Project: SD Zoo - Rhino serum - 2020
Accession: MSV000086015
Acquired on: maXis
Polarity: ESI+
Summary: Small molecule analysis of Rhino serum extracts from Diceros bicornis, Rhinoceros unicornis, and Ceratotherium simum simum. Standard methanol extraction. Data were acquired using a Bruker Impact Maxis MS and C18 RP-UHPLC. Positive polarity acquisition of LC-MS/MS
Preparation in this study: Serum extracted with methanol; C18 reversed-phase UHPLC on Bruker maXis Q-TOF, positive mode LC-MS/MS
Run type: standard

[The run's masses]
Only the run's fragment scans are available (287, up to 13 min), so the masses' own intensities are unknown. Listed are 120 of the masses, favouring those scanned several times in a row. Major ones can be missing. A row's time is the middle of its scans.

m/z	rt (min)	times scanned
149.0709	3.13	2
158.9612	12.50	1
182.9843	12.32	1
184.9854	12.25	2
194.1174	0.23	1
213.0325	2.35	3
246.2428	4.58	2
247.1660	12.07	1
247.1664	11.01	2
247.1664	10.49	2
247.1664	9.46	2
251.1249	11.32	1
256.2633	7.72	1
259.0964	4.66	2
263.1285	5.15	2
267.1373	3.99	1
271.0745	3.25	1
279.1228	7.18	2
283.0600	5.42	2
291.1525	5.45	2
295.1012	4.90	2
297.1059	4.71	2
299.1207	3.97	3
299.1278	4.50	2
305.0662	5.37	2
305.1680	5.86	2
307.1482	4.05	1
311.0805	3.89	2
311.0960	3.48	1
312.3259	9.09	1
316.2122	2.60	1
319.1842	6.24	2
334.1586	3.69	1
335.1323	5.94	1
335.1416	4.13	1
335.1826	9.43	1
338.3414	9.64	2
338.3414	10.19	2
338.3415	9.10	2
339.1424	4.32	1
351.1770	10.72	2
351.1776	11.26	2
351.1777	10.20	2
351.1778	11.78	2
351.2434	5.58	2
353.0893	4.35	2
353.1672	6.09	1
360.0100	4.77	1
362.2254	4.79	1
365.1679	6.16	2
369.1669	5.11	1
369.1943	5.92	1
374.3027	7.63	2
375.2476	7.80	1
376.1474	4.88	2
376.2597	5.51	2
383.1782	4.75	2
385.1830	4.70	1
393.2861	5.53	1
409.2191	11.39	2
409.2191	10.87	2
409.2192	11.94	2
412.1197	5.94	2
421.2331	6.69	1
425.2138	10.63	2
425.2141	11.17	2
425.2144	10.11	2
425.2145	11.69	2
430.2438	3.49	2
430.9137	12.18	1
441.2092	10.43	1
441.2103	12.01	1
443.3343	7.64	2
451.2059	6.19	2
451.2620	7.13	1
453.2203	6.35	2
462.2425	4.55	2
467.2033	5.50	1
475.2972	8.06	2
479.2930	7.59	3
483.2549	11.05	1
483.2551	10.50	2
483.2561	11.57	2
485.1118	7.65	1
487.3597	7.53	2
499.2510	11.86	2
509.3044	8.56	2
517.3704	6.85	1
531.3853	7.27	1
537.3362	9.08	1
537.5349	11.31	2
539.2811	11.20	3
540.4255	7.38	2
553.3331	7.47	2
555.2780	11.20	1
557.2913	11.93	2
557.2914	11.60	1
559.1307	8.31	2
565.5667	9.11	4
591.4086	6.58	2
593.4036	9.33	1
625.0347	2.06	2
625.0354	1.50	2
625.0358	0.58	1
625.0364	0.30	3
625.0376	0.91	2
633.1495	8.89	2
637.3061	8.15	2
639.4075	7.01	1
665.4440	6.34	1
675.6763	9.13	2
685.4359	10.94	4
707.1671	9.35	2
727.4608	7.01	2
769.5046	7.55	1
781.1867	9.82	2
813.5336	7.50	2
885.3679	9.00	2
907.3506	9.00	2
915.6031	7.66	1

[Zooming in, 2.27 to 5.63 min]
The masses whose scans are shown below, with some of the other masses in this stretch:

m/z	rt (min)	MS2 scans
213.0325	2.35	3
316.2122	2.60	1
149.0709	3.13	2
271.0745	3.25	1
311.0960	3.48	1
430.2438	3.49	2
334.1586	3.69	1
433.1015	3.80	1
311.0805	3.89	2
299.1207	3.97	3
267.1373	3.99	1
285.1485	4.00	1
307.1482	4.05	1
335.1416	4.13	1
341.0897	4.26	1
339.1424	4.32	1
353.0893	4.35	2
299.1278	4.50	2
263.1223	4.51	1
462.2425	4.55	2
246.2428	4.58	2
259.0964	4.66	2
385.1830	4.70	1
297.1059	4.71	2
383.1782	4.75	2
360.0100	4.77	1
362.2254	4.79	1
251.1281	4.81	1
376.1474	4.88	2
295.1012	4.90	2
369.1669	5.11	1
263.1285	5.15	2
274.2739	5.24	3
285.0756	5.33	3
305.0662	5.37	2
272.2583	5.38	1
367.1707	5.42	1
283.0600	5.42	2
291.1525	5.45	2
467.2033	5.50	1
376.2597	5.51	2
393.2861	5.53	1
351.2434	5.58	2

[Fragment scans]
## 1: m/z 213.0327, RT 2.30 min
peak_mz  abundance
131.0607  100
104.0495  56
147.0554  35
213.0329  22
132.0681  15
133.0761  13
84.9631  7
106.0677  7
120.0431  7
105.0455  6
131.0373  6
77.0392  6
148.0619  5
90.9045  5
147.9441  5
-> Likely formula C8H8N2O3S ([M+H]+, ion C8H9N2O3S+).
Ranked candidates for C8H8N2O3S [M+H]+:
  0.21 6-methyl-1H-benzimidazole-2-sulfonic acid, Cc1ccc2nc(S(=O)(=O)O)[nH]c2c1
  0.07 4-methyl-1H-benzimidazole-2-sulfonic acid, Cc1cccc2[nH]c(S(=O)(=O)O)nc12
  0.72 not listed

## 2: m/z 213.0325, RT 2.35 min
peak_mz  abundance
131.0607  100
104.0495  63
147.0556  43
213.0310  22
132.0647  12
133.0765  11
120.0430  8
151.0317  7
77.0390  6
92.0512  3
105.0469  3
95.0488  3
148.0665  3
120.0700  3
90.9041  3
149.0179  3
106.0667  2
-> Likely formula C8H8N2O3S ([M+H]+, ion C8H9N2O3S+).
Ranked candidates for C8H8N2O3S [M+H]+:
  0.21 6-methyl-1H-benzimidazole-2-sulfonic acid, Cc1ccc2nc(S(=O)(=O)O)[nH]c2c1
  0.07 4-methyl-1H-benzimidazole-2-sulfonic acid, Cc1cccc2[nH]c(S(=O)(=O)O)nc12
  0.72 not listed

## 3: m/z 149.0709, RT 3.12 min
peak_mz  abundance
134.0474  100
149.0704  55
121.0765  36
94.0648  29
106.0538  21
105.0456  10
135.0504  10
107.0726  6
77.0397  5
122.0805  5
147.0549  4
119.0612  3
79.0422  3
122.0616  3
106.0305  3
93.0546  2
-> Likely formula C8H8N2O ([M+H]+, ion C8H9N2O+).
Ranked candidates for C8H8N2O [M+H]+:
  0.50 5-methyl-1,3-dihydrobenzimidazol-2-one, Cc1ccc2[nH]c(=O)[nH]c2c1
  0.09 4-methyl-1,3-dihydrobenzimidazol-2-one, Cc1cccc2[nH]c(=O)[nH]c12
  0.41 not listed

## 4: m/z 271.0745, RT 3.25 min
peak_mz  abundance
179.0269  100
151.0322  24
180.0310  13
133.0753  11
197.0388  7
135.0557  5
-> Likely formula C11H14N2O4S ([M+H]+, ion C11H15N2O4S+).

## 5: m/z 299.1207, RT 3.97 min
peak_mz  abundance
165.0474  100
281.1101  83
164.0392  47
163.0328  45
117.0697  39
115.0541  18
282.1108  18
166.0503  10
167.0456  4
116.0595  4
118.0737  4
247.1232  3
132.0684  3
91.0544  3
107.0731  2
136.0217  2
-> Precursor loses H2O to 281.1101. [M+H]+ of C17H18N2OS; best candidate, uncertain: Cc1ccc2nc(SCC(C)(O)c3ccccc3)[nH]c2c1.
Ranked candidates for C17H18N2OS [M+H]+:
  0.64 Cc1ccc2nc(SCC(C)(O)c3ccccc3)[nH]c2c1
  0.36 not listed

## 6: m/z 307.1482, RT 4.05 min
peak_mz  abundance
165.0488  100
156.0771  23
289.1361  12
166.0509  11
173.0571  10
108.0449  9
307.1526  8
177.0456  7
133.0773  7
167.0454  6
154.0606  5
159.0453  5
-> Small ions: 156.0771 C6H10N3O2+, 108.0449 C6H6NO+.

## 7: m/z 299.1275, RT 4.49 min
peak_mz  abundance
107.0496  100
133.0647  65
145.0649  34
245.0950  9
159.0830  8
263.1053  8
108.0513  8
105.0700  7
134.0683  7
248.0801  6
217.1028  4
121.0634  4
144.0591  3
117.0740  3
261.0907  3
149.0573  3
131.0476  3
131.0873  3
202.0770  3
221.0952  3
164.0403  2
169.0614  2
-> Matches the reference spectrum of Enterolactone. Formula C18H18O4, ion [M+H]+, structure O=C1OCC(Cc2cccc(O)c2)C1Cc1cccc(O)c1. A positional isomer or stereoisomer could give the same spectrum.

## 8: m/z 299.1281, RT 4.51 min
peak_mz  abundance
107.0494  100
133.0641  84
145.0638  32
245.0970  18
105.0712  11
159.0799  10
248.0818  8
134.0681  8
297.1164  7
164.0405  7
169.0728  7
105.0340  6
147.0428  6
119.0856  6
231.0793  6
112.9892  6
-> Precursor loses 3 H2O to 245.0970. Likely Enterolactone, O=C1OCC(Cc2cccc(O)c2)C1Cc1cccc(O)c1 (C18H18O4, [M+H]+).
Ranked candidates for C18H18O4 [M+H]+:
  0.87 Enterolactone, O=C1OCC(Cc2cccc(O)c2)C1Cc1cccc(O)c1
  0.13 not listed

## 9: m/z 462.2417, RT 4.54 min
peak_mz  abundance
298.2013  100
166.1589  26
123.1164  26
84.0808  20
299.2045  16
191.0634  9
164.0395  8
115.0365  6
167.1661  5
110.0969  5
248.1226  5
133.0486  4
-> Small ions: 166.1589 C11H20N+, 123.1164 C9H15+, 84.0808 C5H10N+. Formula candidates: C24H36N3O4S+, score 0.54. If right, neutral C24H35N3O4S, [M+H]+.

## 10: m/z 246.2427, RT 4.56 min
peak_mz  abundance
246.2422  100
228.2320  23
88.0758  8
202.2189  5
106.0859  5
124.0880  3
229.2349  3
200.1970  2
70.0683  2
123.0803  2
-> Composition C14H32NO2+; not identified further.

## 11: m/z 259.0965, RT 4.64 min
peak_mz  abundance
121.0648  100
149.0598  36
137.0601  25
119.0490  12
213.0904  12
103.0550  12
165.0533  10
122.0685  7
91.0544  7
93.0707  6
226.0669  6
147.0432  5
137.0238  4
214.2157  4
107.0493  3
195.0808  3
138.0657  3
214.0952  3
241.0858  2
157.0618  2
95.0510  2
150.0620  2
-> [M+H]+ of C15H14O4: O-Desmethylangolensin, CC(C(=O)c1ccc(O)cc1O)c1ccc(O)cc1. Likely class: Stilbenes.
Ranked candidates for C15H14O4 [M+H]+:
  0.93 O-Desmethylangolensin, CC(C(=O)c1ccc(O)cc1O)c1ccc(O)cc1
  0.07 not listed

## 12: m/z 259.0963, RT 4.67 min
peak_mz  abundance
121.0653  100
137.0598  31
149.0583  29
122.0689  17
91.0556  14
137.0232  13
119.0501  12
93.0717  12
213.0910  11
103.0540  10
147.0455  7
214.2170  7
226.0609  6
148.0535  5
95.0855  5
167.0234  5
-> Precursor loses CH2O2 to 213.0910. Small ions: 137.0598 C8H9O2+, 121.0653 C8H9O+, 103.0540 C8H7+. Formula candidates: C15H15O4+, score 0.92.

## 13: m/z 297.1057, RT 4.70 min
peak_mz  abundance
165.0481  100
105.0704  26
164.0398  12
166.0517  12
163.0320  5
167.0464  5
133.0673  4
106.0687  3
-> Ion formula probably C17H17N2OS+.

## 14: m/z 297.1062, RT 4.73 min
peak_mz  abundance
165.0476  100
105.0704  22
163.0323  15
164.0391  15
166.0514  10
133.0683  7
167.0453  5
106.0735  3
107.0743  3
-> Ion formula probably C17H17N2OS+.

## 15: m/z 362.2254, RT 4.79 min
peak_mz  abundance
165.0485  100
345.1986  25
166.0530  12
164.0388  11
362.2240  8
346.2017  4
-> Formula only (level 4): C20H31N3OS, [M+H]+.

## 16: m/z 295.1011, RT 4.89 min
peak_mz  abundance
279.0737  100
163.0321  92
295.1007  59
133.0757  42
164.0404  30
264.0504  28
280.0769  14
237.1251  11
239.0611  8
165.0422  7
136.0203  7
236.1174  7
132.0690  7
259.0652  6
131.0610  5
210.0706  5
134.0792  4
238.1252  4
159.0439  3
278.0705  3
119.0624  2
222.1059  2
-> Likely formula C16H14N4S ([M+H]+, ion C16H15N4S+).
Ranked candidates for C16H14N4S [M+H]+:
  0.09 Cc1ccc2nc(Sc3nc4ccc(C)cc4[nH]3)[nH]c2c1 (in silico)
  0.04 1-methyl-2-(1-methylbenzimidazol-2-yl)sulfanylbenzimidazole, Cn1c(Sc2nc3ccccc3n2C)nc2ccccc21
  0.87 not listed

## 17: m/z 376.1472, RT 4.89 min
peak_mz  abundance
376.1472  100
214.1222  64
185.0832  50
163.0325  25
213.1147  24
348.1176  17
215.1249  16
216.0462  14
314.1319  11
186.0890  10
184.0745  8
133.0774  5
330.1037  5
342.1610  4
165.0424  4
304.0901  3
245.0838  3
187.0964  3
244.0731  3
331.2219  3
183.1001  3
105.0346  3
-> Precursor loses C2H4 to 348.1176. Formula candidates: C16H21F3N3O4+, score 0.89. If right, neutral C16H20F3N3O4, [M+H]+.

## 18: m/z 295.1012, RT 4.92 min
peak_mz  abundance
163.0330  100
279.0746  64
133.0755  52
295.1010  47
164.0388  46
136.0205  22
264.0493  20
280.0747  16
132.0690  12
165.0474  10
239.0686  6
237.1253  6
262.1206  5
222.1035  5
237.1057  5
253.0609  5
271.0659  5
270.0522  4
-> Likely formula C16H14N4S ([M+H]+, ion C16H15N4S+).

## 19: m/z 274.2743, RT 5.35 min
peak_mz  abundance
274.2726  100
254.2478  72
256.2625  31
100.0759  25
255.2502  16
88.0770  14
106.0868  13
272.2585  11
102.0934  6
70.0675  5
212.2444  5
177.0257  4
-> Composition C16H36NO2+; not identified further.

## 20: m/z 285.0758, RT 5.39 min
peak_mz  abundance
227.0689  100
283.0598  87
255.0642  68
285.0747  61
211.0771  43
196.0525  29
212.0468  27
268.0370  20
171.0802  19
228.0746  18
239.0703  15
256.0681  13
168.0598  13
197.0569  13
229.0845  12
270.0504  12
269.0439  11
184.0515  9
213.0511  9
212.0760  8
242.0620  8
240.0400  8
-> Precursor loses CH2O2 to 239.0703. Likely formula C16H12O5 ([M+H]+, ion C16H13O5+).

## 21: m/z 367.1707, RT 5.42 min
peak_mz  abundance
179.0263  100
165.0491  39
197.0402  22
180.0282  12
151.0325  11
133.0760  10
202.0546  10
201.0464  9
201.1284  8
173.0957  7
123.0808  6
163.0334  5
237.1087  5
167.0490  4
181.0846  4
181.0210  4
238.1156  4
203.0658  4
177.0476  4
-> Small ions: 173.0957 C12H13O+, 133.0760 C8H9N2+, 123.0808 C8H11O+.

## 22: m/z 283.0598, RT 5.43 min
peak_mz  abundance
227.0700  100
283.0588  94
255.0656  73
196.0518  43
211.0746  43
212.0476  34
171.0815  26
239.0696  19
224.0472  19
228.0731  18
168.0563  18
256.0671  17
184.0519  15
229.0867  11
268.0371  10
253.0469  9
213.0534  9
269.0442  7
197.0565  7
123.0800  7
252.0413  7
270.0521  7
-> Precursor loses CO to 255.0656, CO2 to 239.0696. Tentatively 9-O-Methylcoumestrol, COc1ccc2c(c1)oc1c3ccc(O)cc3oc(=O)c21 or a related isomer (C16H10O5, [M+H]+).
Ranked candidates for C16H10O5 [M+H]+:
  0.27 9-O-Methylcoumestrol, COc1ccc2c(c1)oc1c3ccc(O)cc3oc(=O)c21
  0.13 3-O-Methylcoumestrol, COc1ccc2c(c1)oc(=O)c1c3ccc(O)cc3oc21
  0.09 8-hydroxy-3-methoxy-[1]benzofuro[3,2-c]chromen-6-one, COc1ccc2c(c1)oc(=O)c1c3cc(O)ccc3oc21
  0.51 not listed

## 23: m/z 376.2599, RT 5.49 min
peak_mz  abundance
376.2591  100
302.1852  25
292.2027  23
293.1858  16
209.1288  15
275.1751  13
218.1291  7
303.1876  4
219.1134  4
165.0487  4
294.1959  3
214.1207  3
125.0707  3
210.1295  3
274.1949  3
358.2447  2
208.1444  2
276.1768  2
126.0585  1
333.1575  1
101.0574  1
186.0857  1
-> Composition C21H34N3O3+; not identified further. Likely class: Benzene and substituted derivatives.

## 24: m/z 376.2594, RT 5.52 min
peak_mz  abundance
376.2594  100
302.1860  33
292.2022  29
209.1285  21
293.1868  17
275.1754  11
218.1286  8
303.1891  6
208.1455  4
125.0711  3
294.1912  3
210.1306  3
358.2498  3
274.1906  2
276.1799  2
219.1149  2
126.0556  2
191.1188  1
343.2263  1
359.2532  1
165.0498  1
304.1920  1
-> Composition C21H34N3O3+; not identified further. Likely class: Benzene and substituted derivatives.

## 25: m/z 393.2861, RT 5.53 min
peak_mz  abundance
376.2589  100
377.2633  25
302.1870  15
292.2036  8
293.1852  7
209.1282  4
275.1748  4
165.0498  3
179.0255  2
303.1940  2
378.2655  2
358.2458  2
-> Precursor loses NH3 to 376.2589. [M+NH4]+ of C21H33N3O3; best candidate, uncertain: CC(C)(C)C(=O)Nc1cc(NC(=O)C(C)(C)C)cc(NC(=O)C(C)(C)C)c1. Likely class: Benzene and substituted derivatives.
Ranked candidates for C21H33N3O3 [M+NH4]+:
  0.67 CC(C)(C)C(=O)Nc1cc(NC(=O)C(C)(C)C)cc(NC(=O)C(C)(C)C)c1
  0.05 N-[3,5-bis(2-methylbutanoylamino)phenyl]-2-methylbutanamide, CCC(C)C(=O)Nc1cc(NC(=O)C(C)CC)cc(NC(=O)C(C)CC)c1
  0.28 not listed

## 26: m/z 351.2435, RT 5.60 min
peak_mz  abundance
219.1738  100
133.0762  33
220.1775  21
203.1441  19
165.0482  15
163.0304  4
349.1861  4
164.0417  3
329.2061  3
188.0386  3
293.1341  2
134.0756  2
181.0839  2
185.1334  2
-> Ion formula probably C23H31N2O+.

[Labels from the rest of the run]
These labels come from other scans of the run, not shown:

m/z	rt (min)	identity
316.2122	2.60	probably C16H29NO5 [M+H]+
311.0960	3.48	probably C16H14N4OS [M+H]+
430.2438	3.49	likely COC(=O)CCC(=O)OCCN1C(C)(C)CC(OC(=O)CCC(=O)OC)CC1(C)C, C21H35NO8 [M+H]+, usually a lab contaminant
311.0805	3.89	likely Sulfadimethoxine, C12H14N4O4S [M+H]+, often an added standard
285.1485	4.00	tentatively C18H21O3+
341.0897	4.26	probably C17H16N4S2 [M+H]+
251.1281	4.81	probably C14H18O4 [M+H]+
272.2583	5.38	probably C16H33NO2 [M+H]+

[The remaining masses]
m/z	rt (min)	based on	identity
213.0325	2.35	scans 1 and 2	probably C8H8N2O3S [M+H]+
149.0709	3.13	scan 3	probably C8H8N2O [M+H]+
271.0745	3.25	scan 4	probably C11H14N2O4S [M+H]+
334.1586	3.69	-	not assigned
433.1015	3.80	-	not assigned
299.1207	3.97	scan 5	tentatively Cc1ccc2nc(SCC(C)(O)c3ccccc3)[nH]c2c1, C17H18N2OS [M+H]+
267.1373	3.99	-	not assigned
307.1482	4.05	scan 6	not assigned
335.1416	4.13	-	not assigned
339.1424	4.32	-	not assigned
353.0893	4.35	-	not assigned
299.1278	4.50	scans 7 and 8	putatively Enterolactone, C18H18O4 [M+H]+
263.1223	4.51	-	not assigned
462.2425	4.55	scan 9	not assigned
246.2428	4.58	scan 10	C14H32NO2+
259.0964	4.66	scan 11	O-Desmethylangolensin, C15H14O4 [M+H]+
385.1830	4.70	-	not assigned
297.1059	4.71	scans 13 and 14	tentatively C17H17N2OS+
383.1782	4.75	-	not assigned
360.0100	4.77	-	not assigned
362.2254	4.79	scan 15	probably C20H31N3OS [M+H]+
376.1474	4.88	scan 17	not assigned
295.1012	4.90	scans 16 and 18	probably C16H14N4S [M+H]+
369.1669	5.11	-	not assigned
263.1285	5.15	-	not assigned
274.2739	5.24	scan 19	probably C16H36NO2+
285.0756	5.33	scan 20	probably C16H12O5 [M+H]+
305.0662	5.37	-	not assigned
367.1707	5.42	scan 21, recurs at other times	not assigned (perhaps background, or a peak's tail)
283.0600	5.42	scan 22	tentatively 9-O-Methylcoumestrol or an isomer, C16H10O5 [M+H]+
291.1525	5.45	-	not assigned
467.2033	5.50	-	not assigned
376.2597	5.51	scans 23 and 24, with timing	probably [M+H]+ of the molecule that gives 393.2861 (C21H33N3O3), usually a lab contaminant
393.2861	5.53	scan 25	tentatively CC(C)(C)C(=O)Nc1cc(NC(=O)C(C)(C)C)cc(NC(=O)C(C)(C)C)c1, C21H33N3O3 [M+NH4]+, usually a lab contaminant
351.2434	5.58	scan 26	tentatively C23H31N2O+

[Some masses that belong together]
- At 5.53 min, 2 masses probably come from one molecule, tentatively CC(C)(C)C(=O)Nc1cc(NC(=O)C(C)(C)C)cc(NC(=O)C(C)(C)C)c1 (C21H33N3O3), usually a lab contaminant: 393.2861 [M+NH4]+ and 376.2597 [M+H]+.